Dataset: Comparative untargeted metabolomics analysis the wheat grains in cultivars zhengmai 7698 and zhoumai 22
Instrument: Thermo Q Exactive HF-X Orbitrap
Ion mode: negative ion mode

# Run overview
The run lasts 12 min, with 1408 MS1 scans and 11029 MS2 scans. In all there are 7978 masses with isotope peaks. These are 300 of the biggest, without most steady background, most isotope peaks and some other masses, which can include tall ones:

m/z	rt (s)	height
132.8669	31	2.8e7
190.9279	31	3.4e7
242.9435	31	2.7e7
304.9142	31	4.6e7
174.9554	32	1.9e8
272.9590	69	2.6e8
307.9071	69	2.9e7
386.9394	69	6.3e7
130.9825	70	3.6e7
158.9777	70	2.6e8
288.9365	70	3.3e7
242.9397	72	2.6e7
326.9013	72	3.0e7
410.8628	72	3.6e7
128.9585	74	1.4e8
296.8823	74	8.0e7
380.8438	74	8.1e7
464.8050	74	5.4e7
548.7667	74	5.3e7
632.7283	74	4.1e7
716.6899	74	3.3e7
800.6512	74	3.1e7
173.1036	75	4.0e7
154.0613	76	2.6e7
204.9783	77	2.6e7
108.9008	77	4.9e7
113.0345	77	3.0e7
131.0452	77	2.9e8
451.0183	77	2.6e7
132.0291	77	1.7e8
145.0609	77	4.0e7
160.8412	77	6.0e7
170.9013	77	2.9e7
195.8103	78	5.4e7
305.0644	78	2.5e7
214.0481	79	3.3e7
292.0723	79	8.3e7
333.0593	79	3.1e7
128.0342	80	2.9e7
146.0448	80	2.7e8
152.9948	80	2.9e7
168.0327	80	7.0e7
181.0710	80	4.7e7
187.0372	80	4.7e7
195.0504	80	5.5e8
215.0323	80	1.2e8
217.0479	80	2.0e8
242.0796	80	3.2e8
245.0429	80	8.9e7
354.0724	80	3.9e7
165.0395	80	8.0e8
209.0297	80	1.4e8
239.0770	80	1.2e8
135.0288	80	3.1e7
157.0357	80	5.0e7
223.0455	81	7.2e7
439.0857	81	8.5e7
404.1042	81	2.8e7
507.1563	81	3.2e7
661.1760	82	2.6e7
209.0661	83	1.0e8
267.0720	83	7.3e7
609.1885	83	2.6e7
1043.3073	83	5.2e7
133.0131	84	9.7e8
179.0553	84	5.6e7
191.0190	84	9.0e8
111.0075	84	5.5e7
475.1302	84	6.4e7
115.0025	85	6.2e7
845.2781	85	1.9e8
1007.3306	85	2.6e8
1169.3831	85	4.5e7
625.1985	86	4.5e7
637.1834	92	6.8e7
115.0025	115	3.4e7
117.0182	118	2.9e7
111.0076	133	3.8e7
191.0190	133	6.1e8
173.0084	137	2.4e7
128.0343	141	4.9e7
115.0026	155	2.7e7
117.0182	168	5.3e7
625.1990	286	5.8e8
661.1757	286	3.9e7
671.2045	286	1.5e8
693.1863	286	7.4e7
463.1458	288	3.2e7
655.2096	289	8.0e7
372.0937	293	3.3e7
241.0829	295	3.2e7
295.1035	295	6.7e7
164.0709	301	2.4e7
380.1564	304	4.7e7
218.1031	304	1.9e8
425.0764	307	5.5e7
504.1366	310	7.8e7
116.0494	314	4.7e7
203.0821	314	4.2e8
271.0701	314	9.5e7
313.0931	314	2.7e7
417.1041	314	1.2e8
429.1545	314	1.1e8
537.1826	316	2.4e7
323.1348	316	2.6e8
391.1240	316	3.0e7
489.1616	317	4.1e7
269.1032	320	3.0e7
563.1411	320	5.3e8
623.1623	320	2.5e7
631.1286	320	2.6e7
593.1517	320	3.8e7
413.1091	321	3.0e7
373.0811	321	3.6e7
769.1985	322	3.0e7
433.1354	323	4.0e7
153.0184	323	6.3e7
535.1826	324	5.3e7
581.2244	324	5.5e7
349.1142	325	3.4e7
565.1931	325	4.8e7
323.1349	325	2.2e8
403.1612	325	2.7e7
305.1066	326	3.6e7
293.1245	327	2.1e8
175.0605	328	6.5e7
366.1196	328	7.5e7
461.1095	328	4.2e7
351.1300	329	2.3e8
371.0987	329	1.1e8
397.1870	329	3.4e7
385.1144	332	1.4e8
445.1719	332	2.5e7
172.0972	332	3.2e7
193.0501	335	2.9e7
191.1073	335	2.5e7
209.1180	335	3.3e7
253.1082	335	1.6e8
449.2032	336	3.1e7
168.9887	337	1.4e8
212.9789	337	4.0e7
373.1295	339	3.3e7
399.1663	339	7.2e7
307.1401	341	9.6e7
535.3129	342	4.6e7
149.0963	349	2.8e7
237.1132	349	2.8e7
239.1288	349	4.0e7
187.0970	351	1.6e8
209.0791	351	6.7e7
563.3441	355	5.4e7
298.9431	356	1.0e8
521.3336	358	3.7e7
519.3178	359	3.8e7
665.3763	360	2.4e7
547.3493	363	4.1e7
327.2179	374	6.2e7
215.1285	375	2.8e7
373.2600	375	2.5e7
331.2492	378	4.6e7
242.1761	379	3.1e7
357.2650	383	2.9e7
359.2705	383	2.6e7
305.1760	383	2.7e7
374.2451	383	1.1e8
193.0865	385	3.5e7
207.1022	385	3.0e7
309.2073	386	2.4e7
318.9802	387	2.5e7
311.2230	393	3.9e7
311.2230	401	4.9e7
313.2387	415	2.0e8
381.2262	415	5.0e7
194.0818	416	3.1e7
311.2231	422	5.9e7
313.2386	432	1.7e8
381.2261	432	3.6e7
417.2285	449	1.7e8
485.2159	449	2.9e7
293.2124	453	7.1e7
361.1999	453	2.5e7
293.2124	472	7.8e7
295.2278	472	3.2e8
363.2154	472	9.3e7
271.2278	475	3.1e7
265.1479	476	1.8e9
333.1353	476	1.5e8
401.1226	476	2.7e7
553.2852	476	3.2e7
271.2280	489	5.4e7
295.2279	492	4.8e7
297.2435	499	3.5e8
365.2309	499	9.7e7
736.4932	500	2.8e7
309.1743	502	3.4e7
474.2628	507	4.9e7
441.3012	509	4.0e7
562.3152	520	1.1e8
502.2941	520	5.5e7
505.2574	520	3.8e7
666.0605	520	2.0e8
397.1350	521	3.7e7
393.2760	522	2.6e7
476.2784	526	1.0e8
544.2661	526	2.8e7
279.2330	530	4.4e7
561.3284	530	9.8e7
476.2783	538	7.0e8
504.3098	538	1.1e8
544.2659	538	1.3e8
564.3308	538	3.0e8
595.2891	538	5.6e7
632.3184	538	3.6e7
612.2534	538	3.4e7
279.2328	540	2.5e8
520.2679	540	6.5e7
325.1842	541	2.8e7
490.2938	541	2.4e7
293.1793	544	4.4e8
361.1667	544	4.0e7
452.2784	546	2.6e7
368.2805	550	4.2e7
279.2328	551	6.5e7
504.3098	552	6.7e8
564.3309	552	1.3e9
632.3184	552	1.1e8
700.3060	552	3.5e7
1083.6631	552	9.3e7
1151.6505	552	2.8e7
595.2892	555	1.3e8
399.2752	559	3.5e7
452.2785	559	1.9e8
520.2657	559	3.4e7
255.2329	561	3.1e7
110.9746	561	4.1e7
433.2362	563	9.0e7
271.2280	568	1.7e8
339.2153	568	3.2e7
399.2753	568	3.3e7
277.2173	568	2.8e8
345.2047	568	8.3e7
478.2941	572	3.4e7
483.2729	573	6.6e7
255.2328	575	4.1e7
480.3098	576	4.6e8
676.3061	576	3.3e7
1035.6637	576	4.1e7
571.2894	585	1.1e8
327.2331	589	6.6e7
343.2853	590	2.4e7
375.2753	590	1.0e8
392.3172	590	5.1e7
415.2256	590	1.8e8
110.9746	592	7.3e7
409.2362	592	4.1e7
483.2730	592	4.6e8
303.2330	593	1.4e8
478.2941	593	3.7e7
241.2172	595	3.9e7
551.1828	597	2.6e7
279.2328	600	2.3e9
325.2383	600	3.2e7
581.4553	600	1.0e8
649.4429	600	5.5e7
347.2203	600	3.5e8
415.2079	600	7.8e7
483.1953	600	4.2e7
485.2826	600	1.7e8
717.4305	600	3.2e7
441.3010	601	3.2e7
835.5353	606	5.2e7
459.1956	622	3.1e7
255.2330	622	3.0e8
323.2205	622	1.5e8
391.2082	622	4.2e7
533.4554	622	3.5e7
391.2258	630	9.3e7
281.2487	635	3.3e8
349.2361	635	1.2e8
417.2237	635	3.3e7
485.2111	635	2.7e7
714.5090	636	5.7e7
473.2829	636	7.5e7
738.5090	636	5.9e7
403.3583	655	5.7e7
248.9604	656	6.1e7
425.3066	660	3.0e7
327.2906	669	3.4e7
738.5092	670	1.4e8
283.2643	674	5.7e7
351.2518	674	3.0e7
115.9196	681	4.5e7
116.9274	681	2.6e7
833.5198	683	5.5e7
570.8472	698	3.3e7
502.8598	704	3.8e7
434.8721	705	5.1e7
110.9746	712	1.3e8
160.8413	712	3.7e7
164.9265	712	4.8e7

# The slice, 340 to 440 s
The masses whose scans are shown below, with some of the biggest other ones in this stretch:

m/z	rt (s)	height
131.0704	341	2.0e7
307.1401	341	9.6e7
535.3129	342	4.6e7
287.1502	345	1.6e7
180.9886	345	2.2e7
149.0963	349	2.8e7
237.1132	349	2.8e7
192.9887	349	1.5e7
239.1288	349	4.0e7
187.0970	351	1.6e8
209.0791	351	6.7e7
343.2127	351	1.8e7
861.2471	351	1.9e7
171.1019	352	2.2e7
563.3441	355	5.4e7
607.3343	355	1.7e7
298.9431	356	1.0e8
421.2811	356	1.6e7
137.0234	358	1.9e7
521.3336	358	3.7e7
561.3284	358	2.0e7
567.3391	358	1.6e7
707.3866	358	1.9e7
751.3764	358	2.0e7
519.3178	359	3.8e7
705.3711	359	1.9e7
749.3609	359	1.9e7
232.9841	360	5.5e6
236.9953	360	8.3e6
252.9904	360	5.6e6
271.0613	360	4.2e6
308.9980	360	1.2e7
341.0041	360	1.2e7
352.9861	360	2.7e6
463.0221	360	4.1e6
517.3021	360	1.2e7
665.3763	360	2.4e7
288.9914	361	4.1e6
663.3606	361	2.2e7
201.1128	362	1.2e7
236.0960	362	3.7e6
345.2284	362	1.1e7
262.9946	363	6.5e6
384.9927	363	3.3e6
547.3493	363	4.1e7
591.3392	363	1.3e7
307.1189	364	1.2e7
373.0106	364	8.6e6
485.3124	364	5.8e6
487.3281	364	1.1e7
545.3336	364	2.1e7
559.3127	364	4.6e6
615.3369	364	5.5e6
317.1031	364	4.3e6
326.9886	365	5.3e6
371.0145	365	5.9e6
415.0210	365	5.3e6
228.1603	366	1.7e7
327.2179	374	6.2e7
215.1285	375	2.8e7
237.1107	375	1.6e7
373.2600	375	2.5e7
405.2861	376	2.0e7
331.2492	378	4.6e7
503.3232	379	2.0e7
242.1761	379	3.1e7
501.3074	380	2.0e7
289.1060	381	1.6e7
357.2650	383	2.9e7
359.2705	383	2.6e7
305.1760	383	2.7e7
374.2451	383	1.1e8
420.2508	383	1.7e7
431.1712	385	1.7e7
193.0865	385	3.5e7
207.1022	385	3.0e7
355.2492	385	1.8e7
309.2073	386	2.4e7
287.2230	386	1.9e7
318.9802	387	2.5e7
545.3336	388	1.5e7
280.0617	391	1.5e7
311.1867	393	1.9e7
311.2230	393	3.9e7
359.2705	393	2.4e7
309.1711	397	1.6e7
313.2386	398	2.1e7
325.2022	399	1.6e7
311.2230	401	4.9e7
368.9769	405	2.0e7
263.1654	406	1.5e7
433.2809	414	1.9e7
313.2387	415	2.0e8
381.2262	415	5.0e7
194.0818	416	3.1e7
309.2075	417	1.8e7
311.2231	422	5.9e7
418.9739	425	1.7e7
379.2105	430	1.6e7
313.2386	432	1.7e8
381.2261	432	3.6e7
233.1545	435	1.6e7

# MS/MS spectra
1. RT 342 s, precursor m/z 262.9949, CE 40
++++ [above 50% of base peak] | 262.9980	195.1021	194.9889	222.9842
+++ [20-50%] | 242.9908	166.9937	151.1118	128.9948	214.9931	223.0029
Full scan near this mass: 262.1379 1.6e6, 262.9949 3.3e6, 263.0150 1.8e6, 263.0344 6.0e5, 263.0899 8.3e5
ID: No confident formula. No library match. The spectrum may be mixed.

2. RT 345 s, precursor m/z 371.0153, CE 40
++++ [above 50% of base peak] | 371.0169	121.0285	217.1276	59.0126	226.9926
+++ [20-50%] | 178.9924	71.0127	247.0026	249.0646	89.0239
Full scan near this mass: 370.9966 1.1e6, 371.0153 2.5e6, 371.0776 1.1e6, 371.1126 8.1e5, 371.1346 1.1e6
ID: No confident formula. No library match. The spectrum may be mixed.

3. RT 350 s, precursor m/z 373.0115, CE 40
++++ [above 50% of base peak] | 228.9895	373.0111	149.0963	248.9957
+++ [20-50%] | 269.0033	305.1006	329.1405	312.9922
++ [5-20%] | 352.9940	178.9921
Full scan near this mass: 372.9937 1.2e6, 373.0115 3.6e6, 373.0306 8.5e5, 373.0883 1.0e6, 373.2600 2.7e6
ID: No confident formula. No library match. The spectrum may be mixed.

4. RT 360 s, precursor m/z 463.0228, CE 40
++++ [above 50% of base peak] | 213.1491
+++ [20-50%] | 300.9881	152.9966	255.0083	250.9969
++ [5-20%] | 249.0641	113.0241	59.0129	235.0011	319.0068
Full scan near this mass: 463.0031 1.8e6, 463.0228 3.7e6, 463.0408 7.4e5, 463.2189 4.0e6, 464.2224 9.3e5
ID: No confident formula. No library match. The spectrum may be mixed.

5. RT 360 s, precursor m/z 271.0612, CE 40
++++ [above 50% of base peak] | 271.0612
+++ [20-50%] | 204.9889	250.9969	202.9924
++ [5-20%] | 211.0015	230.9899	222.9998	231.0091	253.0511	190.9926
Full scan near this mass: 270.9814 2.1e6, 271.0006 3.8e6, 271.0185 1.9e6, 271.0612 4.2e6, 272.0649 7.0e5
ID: No confident formula. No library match. The spectrum may be mixed.

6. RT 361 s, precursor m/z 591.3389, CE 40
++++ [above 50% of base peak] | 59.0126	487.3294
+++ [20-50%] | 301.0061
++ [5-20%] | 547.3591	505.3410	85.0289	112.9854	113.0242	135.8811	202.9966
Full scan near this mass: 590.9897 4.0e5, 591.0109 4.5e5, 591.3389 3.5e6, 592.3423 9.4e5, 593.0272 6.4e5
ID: The ion is C29H51O12-. Another ion of the same compound would help confirm this.

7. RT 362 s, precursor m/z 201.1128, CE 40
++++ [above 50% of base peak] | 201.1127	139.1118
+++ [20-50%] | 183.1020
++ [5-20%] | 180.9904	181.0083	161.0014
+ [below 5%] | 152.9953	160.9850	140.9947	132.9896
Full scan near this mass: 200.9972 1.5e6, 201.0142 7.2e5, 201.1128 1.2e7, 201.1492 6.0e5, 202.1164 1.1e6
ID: Best ion formula, uncertain: C10H17O4-. The call may need more than this one scan. Confidence 0.66.
Peak assignments: 201.1127 = precursor | 183.1020 = C10H15O3- loss of H2O | 139.1118 = C9H15O- loss of CH2O3
Possible structures for C10H18O4 [M-H]- (probability): Sebacic acid, O=C(O)CCCCCCCCC(=O)O: 0.21 | 3,4-dimethyloctanedioic acid, CC(CCCC(=O)O)C(C)CC(=O)O: 0.05 | something else: 0.74

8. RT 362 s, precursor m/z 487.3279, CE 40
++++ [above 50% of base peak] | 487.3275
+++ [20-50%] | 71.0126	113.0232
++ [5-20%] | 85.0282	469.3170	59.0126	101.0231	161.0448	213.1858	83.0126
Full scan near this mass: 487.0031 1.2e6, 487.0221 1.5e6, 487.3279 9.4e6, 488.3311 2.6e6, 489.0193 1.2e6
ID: No confident formula. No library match.

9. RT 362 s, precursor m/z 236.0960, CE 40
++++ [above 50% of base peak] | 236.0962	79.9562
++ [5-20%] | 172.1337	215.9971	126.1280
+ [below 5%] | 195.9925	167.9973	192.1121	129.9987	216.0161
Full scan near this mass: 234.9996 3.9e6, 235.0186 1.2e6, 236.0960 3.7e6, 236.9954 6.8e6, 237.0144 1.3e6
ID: No confident formula. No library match.

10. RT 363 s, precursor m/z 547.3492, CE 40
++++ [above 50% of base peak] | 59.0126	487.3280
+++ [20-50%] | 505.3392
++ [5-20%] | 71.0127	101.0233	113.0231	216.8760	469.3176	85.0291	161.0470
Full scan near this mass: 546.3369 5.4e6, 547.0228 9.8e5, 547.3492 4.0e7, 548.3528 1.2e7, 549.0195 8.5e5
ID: Best ion formula, uncertain: C28H51O10-. Another ion of the same compound would help confirm this. Confidence 0.75.
Peak assignments: 113.0231 = C5H5O3- | 101.0233 = C4H5O3- | 85.0291 = C4H5O2- | 71.0127 = C3H3O2- | 59.0126 = C2H3O2-

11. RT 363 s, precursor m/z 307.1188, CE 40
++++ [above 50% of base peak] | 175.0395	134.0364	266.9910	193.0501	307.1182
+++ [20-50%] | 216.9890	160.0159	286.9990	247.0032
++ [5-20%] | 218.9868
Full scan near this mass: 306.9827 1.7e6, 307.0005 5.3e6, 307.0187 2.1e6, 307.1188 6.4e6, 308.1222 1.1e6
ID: Tentatively COc1cc(C=CC(=O)OCCCCCC(=O)O)ccc1O or a related isomer (C16H20O6, [M-H]-). Confidence 0.51. The spectrum may be mixed.
Peak assignments: 307.1182 = precursor | 193.0501 = C10H9O4- | 175.0395 = C10H7O3- | 134.0364 = C8H6O2-•
Possible structures for C16H20O6 [M-H]- (probability): COc1cc(C=CC(=O)OCCCCCC(=O)O)ccc1O: 0.14 | something else: 0.86

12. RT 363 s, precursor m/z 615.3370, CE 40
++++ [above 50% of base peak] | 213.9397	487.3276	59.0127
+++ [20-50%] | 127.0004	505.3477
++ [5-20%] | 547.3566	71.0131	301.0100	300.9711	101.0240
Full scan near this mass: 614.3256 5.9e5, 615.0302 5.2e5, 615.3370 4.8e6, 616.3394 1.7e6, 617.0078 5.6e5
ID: No confident formula. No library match.

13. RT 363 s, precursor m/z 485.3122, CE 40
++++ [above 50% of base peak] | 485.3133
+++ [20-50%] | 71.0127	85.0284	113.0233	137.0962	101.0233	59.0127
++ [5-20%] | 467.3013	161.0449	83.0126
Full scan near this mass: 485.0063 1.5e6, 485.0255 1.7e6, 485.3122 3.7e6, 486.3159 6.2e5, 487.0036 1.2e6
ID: No confident formula. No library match. The spectrum may be mixed.

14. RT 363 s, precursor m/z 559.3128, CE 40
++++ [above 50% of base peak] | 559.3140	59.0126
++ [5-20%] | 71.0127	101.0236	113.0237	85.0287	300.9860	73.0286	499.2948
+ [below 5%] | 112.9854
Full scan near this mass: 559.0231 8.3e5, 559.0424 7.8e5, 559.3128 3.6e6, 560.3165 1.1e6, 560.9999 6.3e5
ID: No confident formula. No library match.

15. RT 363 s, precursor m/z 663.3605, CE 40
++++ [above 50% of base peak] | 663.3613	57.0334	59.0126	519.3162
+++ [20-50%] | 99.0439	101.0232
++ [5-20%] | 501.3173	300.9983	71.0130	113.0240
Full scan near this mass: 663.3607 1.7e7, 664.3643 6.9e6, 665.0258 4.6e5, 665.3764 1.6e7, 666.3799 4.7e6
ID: No confident formula. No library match.

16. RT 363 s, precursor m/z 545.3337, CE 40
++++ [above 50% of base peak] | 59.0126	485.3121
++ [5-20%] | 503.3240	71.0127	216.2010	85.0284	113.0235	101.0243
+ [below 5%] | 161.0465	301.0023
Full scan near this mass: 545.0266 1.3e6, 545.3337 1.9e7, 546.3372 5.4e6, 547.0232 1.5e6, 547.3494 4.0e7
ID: Best ion formula, uncertain: C28H49O10-. A better scan would help confirm this. Confidence 0.79.
Peak assignments: 113.0235 = C5H5O3- | 101.0243 = C4H5O3- | 85.0284 = C4H5O2- | 71.0127 = C3H3O2- | 59.0126 = C2H3O2-

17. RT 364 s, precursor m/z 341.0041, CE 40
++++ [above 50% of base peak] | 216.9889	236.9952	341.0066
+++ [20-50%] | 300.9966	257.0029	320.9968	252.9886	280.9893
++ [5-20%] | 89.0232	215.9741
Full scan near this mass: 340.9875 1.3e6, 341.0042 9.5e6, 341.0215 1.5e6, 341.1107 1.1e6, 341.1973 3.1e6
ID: No confident formula. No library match.

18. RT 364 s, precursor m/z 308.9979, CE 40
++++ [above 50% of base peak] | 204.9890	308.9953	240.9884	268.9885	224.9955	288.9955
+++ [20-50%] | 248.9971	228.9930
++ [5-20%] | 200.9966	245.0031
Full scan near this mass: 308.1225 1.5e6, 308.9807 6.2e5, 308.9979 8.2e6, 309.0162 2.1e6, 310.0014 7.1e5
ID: Best ion formula, uncertain: C7H5F7NaO4-. Another ion of the same compound would help confirm this. Confidence 0.58.
Peak assignments: 308.9953 = precursor | 248.9971 = C7H3F6O3- | 245.0031 = C5H4F7O3- loss of C2HNaO | 240.9884 = C6H3F5NaO3- loss of CH2F2O | 228.9930 = C4H3F6O4- loss of C3H2FNa | 204.9890 = C3H3F5NaO3- | 200.9966 = C6H2F5O2-

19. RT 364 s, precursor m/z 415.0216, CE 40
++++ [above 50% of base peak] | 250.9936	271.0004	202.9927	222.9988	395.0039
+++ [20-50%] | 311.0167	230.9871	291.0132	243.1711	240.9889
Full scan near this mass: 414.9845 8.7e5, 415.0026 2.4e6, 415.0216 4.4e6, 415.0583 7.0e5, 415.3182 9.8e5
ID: Ranked ion formulas (unconfirmed): C16H10F3N2O6S- 0.28; C11H16N2O11PS- 0.18. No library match. The spectrum may be mixed.

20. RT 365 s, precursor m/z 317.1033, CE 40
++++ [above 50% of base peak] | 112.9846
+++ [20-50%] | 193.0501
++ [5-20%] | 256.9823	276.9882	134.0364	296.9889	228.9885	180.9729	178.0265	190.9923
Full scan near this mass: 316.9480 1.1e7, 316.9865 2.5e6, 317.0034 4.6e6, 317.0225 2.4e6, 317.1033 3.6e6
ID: Best ion formula, uncertain: C17H17O6-. Some main peaks are unassigned, so the spectrum may be mixed. The spectrum may be mixed.

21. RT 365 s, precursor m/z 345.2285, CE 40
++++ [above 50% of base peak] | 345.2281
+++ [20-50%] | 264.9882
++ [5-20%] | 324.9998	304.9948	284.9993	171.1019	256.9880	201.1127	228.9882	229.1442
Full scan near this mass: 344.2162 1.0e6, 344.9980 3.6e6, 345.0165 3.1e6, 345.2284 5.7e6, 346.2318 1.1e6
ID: No confident formula. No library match. The spectrum may be mixed.

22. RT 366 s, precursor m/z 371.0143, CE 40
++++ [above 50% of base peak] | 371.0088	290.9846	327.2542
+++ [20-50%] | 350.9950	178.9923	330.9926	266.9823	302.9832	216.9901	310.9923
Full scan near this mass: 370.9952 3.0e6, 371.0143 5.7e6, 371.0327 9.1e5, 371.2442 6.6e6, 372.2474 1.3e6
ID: No confident formula. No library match. The spectrum may be mixed.

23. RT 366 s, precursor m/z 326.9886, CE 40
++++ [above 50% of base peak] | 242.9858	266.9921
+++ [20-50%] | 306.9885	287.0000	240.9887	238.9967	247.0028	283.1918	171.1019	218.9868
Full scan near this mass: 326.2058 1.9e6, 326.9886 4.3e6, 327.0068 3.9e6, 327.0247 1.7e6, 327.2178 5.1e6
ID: No confident formula. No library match. The spectrum may be mixed.

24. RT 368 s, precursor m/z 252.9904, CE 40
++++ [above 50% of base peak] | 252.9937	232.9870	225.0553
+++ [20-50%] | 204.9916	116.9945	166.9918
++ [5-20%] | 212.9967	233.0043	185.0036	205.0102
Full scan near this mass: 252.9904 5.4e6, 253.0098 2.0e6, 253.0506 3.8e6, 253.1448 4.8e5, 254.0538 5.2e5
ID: Probably not a sample metabolite as such: copper adduct ion, CuC9H11O3Na-. Confidence 0.60. The spectrum may be mixed.

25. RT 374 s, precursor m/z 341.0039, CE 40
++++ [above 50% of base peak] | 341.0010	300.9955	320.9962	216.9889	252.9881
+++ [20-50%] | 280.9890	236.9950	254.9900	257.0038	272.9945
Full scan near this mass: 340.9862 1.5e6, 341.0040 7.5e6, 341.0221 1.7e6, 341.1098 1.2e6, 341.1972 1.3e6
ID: Neutral losses: HF to 320.9962. No confident formula. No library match.

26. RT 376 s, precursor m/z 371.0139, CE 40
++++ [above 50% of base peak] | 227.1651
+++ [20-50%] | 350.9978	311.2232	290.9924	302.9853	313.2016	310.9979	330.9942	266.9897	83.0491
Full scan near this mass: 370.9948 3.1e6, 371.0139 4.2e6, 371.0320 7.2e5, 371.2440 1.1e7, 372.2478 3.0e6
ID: No confident formula. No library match. The spectrum may be mixed.

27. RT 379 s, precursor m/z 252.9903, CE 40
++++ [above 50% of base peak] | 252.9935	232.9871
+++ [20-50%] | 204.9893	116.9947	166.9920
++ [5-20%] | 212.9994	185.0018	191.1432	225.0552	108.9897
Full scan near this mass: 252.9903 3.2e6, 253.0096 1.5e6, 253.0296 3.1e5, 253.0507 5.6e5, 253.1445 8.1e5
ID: Probably not a sample metabolite as such: copper adduct ion, CuC9H11O3Na-. Confidence 0.60. The spectrum may be mixed.

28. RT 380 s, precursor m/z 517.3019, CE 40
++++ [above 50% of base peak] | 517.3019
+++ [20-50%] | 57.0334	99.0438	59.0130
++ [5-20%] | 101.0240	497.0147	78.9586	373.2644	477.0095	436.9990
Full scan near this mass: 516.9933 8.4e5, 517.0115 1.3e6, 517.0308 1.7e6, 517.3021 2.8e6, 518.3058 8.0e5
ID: No confident formula. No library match. The spectrum may be mixed.

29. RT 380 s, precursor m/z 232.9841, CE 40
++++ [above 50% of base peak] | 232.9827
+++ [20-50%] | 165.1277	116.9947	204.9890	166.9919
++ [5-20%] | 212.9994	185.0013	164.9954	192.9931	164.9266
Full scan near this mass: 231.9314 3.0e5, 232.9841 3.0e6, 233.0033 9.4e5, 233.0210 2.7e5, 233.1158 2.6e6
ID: Best ion formula, uncertain: C7F7O-. The spectrum may be mixed.

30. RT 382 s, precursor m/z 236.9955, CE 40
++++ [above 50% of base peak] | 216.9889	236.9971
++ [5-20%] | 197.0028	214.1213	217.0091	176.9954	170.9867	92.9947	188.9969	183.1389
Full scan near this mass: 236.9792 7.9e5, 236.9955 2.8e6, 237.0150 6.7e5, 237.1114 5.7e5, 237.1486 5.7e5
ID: No confident formula. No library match. The spectrum may be mixed.

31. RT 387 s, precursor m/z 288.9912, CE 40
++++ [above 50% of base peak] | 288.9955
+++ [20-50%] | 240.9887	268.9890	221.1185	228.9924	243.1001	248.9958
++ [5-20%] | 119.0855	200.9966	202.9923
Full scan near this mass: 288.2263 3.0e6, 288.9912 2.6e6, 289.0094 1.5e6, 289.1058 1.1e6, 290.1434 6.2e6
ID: No confident formula. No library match. The spectrum may be mixed.

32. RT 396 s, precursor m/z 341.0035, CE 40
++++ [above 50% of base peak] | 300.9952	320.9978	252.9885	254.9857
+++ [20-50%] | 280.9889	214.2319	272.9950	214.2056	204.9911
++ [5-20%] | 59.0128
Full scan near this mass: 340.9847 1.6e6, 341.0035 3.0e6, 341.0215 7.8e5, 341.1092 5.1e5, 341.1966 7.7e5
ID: No confident formula. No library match. The spectrum may be mixed.

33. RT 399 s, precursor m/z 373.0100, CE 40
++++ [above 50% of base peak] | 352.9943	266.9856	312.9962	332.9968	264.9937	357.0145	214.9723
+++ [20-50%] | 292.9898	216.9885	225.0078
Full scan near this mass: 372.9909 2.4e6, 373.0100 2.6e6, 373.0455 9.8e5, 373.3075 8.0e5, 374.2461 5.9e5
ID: No confident formula. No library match. The spectrum may be mixed.

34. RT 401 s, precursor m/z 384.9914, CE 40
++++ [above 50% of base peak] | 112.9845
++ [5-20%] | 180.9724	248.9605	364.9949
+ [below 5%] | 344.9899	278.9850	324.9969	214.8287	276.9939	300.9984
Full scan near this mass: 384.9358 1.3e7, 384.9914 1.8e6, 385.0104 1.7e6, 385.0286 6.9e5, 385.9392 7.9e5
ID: Reads as inorganic or metal-containing ion. Confidence 0.80. The spectrum may be mixed.

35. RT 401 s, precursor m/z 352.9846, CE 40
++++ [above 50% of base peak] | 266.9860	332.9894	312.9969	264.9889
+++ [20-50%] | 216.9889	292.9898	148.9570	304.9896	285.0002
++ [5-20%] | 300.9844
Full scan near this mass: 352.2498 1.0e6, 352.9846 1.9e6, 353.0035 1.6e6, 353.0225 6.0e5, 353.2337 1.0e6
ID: No confident formula. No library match. The spectrum may be mixed.

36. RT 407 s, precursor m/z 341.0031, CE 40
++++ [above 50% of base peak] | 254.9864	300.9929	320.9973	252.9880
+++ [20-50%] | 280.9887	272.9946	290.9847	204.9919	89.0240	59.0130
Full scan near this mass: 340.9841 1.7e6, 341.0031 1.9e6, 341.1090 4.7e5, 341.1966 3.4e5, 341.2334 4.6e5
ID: No confident formula. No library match. The spectrum may be mixed.

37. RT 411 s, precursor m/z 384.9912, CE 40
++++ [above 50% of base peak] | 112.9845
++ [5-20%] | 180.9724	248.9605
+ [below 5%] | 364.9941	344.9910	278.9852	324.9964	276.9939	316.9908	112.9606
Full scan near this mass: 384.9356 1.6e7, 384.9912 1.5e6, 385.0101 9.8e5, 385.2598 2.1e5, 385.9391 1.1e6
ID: Reads as inorganic or metal-containing ion. Confidence 0.80. The spectrum may be mixed.

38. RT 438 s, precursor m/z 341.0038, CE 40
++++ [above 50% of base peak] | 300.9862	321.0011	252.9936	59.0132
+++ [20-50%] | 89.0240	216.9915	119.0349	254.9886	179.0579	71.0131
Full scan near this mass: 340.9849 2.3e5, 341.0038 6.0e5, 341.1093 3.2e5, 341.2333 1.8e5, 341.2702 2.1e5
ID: No confident formula. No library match. The spectrum may be mixed.

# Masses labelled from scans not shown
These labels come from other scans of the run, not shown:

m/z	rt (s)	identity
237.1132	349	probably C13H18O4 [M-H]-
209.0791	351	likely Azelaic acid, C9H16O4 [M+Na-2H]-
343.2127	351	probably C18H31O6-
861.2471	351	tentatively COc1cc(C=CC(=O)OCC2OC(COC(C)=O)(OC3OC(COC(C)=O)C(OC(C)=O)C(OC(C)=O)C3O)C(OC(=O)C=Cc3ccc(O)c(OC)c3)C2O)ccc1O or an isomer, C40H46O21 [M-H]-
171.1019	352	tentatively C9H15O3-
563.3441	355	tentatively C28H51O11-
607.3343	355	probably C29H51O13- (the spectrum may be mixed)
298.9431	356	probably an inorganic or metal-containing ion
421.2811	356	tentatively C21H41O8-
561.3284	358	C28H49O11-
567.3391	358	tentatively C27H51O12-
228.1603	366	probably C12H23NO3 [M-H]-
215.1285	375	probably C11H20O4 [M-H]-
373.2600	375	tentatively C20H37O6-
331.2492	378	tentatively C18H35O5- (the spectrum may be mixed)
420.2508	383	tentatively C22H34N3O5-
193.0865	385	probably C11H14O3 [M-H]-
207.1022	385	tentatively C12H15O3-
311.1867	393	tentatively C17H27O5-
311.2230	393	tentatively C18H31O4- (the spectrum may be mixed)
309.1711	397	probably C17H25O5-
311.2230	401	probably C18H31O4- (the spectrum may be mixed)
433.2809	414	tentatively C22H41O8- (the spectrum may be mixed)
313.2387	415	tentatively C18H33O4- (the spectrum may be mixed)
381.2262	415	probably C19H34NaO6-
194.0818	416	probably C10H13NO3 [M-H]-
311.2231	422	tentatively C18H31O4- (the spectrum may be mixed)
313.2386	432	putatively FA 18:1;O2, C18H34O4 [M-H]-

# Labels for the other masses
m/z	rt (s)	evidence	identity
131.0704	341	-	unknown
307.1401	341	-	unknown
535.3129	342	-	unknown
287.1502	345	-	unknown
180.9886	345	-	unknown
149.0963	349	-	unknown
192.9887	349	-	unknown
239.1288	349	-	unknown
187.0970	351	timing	probably [M-H]- of the molecule that gives 209.0791 (likely Azelaic acid)
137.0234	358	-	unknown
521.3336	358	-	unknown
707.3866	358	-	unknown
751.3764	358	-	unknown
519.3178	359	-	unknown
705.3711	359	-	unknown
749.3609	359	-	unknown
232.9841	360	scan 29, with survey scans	probably an isotope peak of 230.9864, and not the ion that its scan alone suggests
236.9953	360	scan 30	unknown
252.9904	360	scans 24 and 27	probably a copper adduct ion
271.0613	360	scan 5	unknown
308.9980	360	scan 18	tentatively C7H5F7NaO4-
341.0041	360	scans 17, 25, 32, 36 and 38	unknown
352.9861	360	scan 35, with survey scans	probably an isotope peak of 350.9890
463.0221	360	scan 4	unknown
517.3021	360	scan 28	unknown
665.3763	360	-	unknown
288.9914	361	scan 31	unknown
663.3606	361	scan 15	unknown
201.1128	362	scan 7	tentatively C10H17O4-
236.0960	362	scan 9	unknown
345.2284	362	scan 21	unknown
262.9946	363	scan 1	unknown
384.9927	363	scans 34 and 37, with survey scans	probably an isotope peak of 382.9953
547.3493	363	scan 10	tentatively C28H51O10-
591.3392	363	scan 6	probably C29H51O12-
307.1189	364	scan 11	tentatively COc1cc(C=CC(=O)OCCCCCC(=O)O)ccc1O or an isomer, C16H20O6 [M-H]- (the spectrum may be mixed)
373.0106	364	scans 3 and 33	unknown
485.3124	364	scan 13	unknown
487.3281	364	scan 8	unknown
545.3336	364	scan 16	tentatively C28H49O10-
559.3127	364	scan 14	unknown
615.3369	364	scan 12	unknown
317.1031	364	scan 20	tentatively C17H17O6- (the spectrum may be mixed)
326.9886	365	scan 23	unknown
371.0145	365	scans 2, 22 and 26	unknown
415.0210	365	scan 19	unknown
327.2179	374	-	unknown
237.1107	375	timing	probably [M+Na-2H]- of the molecule that gives 215.1285 (C11H20O4)
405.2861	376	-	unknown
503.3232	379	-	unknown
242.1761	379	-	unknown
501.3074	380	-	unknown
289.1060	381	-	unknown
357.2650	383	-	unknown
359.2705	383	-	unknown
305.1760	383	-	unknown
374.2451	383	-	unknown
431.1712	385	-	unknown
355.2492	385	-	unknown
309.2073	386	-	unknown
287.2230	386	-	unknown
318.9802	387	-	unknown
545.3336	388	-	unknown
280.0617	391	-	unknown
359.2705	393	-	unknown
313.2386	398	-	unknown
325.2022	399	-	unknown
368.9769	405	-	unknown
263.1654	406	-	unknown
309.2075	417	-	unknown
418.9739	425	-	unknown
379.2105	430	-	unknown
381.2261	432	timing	probably [M-H+HCOONa]- of the molecule that gives 313.2386 (putatively FA 18:1;O2)
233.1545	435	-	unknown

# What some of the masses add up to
- At 351 s, 2 masses probably come from one molecule, likely Azelaic acid (C9H16O4): 209.0791 [M+Na-2H]- and 187.0970 [M-H]-.
- At 375 s, 2 masses probably come from one molecule, C11H20O4: 215.1285 [M-H]- and 237.1107 [M+Na-2H]-.
- At 432 s, 2 masses probably come from one molecule, putatively FA 18:1;O2 (C18H34O4): 313.2386 [M-H]- and 381.2261 [M-H+HCOONa]-.